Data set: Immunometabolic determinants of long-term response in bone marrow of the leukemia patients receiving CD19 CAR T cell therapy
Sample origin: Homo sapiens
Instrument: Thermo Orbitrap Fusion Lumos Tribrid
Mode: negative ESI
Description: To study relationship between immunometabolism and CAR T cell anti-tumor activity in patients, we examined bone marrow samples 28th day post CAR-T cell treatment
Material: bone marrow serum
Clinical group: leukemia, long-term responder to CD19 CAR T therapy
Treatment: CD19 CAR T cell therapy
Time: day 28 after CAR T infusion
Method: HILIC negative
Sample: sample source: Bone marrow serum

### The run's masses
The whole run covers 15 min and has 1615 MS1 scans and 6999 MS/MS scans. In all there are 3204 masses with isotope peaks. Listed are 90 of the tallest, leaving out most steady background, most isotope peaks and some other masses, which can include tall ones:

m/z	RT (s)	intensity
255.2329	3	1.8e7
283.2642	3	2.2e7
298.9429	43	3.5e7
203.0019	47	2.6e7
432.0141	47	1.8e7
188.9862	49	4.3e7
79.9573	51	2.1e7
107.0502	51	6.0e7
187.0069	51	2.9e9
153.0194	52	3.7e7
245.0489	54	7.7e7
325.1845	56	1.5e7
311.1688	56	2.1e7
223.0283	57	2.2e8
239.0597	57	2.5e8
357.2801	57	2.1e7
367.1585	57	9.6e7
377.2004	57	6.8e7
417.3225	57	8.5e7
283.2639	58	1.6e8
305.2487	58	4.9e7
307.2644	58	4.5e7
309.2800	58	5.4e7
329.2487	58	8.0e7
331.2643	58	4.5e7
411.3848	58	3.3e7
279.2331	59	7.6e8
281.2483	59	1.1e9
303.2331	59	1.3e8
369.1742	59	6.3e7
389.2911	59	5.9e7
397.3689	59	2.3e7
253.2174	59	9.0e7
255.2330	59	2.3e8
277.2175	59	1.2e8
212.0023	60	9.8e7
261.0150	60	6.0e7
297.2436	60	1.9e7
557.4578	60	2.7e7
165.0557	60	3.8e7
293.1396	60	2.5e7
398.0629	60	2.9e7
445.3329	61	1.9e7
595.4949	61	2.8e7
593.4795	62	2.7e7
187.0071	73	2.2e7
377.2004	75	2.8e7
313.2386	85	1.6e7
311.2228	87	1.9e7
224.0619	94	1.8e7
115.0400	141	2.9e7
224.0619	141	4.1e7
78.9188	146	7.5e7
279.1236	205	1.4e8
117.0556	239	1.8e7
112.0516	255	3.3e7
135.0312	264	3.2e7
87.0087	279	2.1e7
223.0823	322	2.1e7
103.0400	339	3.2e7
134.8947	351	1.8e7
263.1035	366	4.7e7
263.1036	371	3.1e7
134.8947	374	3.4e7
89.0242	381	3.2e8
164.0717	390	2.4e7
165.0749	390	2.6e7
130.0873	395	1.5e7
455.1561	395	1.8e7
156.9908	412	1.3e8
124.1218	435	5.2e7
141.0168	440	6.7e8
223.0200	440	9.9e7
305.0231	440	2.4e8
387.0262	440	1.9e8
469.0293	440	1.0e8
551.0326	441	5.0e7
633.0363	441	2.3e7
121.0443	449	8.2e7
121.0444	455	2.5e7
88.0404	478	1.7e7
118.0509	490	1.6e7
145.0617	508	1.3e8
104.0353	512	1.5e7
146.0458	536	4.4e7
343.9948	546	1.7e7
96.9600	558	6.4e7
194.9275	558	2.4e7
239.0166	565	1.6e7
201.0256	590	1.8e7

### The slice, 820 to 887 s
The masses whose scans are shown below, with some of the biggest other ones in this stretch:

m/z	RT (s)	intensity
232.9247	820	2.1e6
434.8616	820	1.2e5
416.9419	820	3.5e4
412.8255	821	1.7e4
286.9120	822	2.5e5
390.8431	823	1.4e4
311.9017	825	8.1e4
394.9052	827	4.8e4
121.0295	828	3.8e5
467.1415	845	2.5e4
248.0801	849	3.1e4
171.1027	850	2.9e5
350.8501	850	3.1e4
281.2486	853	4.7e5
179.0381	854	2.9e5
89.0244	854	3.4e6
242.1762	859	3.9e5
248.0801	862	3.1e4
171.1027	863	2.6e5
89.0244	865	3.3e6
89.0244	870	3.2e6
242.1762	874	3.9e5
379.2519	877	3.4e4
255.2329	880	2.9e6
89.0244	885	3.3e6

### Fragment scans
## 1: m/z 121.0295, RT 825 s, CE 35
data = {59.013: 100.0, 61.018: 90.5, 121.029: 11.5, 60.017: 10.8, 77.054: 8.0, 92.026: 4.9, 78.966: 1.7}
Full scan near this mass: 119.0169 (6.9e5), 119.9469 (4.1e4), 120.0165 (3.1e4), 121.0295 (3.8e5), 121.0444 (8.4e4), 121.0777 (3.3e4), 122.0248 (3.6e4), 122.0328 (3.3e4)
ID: Likely formula C7H6O2 ([M-H]-, ion C7H5O2-).

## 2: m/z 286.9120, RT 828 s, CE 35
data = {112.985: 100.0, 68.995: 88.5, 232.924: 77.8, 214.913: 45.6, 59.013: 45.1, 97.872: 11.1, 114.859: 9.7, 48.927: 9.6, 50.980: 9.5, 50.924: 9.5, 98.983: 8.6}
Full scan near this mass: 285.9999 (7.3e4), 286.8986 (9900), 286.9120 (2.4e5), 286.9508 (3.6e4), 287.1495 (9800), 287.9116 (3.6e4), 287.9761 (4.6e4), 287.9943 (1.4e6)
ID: Likely inorganic or metal-containing ion. Estimated probability 0.80.

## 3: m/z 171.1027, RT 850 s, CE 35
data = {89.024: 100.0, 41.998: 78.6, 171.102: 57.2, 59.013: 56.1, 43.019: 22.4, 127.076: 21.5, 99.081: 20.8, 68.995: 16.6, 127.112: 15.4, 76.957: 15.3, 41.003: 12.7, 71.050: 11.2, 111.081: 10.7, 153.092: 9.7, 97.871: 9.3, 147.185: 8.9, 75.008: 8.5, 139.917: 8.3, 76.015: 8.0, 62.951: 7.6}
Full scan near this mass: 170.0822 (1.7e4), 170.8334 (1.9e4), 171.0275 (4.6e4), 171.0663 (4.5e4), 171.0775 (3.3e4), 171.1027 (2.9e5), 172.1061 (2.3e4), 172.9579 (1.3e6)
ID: Fragments: 89.024 C3H5O3-, 59.013 C2H3O2-. Composition C9H15O3-; not identified further. Estimated probability 1.00.

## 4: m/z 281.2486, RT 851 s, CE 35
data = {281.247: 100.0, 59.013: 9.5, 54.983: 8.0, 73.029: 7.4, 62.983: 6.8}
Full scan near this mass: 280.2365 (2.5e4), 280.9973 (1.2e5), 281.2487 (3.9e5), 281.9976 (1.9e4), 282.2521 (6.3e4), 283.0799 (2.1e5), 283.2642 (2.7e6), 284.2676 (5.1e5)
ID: Assigned ions: 73.029 C3H5O2-, 59.013 C2H3O2-. Composition C18H33O2-; not identified further. Estimated probability 0.93.

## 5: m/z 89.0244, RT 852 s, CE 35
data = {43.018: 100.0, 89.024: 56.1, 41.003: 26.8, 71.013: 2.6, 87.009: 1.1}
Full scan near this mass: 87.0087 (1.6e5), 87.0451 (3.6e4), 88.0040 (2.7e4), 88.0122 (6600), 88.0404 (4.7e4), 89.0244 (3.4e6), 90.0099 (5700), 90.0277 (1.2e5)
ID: Assigned product ions: 43.018 C2H3O-, 41.003 C2HO-. Composition C3H5O3-; not identified further. May be an in-source fragment. Estimated probability 1.00.

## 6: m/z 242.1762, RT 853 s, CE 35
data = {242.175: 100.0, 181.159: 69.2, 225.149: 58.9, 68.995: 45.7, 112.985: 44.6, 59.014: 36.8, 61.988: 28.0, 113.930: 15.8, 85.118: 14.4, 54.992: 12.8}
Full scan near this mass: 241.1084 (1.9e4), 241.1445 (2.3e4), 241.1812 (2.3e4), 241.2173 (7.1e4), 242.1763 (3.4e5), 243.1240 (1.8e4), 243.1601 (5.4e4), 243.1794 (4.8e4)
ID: Fragments: 225.149 C13H21O3-, 181.159 C12H21O-, 59.014 C2H3O2-. Composition C13H24NO3-; not identified further. Estimated probability 0.97.

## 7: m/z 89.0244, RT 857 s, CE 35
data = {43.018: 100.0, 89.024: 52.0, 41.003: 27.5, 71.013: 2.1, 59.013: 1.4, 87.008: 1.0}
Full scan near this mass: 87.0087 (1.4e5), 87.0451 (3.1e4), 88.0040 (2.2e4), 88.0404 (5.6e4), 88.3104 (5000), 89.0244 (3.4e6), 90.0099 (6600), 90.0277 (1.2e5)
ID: Peaks explained: 43.018 C2H3O-, 41.003 C2HO-. Composition C3H5O3-; not identified further. Estimated probability 1.00.

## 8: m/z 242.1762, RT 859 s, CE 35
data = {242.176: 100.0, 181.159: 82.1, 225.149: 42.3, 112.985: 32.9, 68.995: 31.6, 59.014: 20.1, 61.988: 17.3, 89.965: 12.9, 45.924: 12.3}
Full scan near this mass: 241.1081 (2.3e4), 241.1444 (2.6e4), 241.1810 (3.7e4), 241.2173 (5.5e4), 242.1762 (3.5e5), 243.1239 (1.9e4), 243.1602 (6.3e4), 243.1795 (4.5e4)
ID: Fragment formulas: 225.149 C13H21O3-, 181.159 C12H21O-, 59.014 C2H3O2-. Composition C13H24NO3-; not identified further. Estimated probability 1.00. Class: Fatty Acyls.

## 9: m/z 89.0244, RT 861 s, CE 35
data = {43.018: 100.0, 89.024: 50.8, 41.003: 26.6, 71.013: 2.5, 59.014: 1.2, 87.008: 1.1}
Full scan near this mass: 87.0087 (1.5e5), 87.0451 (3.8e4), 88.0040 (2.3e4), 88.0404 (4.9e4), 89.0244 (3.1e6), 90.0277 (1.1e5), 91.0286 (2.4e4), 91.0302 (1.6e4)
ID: Fragments: 43.018 C2H3O-, 41.003 C2HO-. Composition C3H5O3-; not identified further. May be an in-source fragment. Estimated probability 1.00.

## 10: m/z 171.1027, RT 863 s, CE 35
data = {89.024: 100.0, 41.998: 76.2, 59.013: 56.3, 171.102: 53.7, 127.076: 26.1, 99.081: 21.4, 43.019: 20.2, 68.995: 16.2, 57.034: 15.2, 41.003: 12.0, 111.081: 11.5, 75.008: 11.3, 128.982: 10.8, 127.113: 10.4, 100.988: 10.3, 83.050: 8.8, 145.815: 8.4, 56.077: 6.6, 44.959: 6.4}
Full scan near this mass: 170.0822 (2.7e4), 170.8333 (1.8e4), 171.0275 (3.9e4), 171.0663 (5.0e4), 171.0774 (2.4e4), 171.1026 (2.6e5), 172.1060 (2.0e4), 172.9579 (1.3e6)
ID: Assigned ions: 127.076 C7H11O2-, 89.024 C3H5O3-, 59.013 C2H3O2-. Composition C9H15O3-; not identified further. Estimated probability 1.00.

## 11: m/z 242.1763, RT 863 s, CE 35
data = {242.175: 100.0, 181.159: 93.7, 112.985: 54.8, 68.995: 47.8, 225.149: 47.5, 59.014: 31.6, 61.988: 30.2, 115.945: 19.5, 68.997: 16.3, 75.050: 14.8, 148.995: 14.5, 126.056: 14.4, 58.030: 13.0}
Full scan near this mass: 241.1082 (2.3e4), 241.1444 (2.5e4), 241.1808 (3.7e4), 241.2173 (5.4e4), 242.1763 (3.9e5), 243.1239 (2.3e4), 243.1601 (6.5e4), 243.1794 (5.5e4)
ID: Peaks explained: 225.149 C13H21O3-, 181.159 C12H21O-, 126.056 C6H8NO2-, 68.997 C3HO2-, 59.014 C2H3O2-, 58.030 C2H4NO-. Composition C13H24NO3-; not identified further. Estimated probability 1.00. Class: Fatty Acyls.

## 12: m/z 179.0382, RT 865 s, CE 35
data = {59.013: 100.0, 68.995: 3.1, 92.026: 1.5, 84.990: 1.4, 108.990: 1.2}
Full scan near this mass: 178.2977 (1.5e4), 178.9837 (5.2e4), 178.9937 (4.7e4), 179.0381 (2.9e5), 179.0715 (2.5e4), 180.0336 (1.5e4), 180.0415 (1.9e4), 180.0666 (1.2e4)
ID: Likely formula C6H12O4S ([M-H]-, ion C6H11O4S-). Estimated probability 0.91.

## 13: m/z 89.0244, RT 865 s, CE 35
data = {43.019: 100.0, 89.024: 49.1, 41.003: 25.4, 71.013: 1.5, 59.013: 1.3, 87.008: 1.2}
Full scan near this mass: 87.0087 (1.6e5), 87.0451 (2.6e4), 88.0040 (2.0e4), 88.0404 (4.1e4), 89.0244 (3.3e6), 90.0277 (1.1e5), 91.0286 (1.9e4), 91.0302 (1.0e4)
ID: Composition C3H5O3-; not identified further. May be an in-source fragment. Estimated probability 1.00.

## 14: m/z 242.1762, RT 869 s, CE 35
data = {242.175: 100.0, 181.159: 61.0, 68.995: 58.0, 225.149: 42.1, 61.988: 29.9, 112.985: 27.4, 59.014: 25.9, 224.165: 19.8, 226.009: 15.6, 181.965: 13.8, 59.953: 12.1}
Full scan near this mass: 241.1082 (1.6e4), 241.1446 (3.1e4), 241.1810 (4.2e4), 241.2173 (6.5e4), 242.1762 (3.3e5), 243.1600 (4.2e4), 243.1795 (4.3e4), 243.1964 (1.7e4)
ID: Fragments: 225.149 C13H21O3-, 181.159 C12H21O-, 59.014 C2H3O2-. Composition C13H24NO3-; not identified further. Estimated probability 0.98.

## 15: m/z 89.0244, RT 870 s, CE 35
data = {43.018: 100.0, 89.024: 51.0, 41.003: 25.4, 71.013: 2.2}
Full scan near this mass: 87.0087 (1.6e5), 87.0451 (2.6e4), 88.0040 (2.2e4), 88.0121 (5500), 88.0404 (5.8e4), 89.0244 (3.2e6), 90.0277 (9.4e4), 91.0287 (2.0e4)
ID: Assigned ions: 43.018 C2H3O-, 41.003 C2HO-. Composition C3H5O3-; not identified further. Estimated probability 1.00.

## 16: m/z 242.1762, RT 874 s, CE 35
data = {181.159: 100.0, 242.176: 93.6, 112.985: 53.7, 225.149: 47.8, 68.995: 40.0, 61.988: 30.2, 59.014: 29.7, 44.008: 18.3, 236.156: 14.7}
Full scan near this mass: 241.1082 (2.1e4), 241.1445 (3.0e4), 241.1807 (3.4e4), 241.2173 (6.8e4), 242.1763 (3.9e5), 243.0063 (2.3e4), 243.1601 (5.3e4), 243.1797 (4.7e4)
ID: Assigned product ions: 225.149 C13H21O3-, 181.159 C12H21O-, 59.014 C2H3O2-. Composition C13H24NO3-; not identified further. Estimated probability 0.98.

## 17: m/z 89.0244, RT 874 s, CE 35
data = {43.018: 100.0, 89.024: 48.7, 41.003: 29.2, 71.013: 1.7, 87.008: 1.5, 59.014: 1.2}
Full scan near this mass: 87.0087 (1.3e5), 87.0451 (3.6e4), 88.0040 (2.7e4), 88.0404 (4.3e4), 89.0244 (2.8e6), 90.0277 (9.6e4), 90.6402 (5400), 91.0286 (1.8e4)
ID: Assigned product ions: 43.018 C2H3O-, 41.003 C2HO-. Composition C3H5O3-; not identified further. May be an in-source fragment. Estimated probability 1.00.

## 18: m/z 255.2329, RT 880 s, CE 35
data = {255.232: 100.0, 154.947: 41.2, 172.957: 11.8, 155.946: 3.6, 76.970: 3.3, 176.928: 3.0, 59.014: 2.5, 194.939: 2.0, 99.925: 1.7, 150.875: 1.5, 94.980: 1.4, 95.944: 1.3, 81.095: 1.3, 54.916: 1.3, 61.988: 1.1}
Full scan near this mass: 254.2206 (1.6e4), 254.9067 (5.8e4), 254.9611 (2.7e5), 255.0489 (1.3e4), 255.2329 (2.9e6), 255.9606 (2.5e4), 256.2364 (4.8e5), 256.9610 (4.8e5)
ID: Composition C16H31O2-; not identified further.

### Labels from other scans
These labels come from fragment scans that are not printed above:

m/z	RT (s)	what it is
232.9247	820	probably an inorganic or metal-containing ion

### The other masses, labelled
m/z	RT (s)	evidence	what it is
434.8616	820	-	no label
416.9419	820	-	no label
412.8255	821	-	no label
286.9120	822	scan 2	probably an inorganic or metal-containing ion
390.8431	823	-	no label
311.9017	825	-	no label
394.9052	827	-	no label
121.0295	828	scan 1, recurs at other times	probably C7H6O2 [M-H]- (perhaps background, or a peak's tail)
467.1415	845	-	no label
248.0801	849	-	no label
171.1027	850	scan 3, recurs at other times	C9H15O3- (perhaps background, or a peak's tail)
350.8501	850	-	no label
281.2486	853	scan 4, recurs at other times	C18H33O2- (perhaps background, or a peak's tail)
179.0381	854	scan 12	probably C6H12O4S [M-H]-
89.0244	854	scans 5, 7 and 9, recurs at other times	C3H5O3- (perhaps background, or a peak's tail)
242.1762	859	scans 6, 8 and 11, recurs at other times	C13H24NO3- (perhaps background, or a peak's tail)
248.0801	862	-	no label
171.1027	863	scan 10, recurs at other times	C9H15O3- (perhaps background, or a peak's tail)
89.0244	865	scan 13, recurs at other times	C3H5O3- (perhaps background, or a peak's tail)
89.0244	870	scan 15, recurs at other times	C3H5O3- (perhaps background, or a peak's tail)
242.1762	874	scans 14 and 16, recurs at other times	C13H24NO3- (perhaps background, or a peak's tail)
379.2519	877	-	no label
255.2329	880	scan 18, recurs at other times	probably C16H31O2- (perhaps background, or a peak's tail)
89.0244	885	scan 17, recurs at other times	C3H5O3- (perhaps background, or a peak's tail)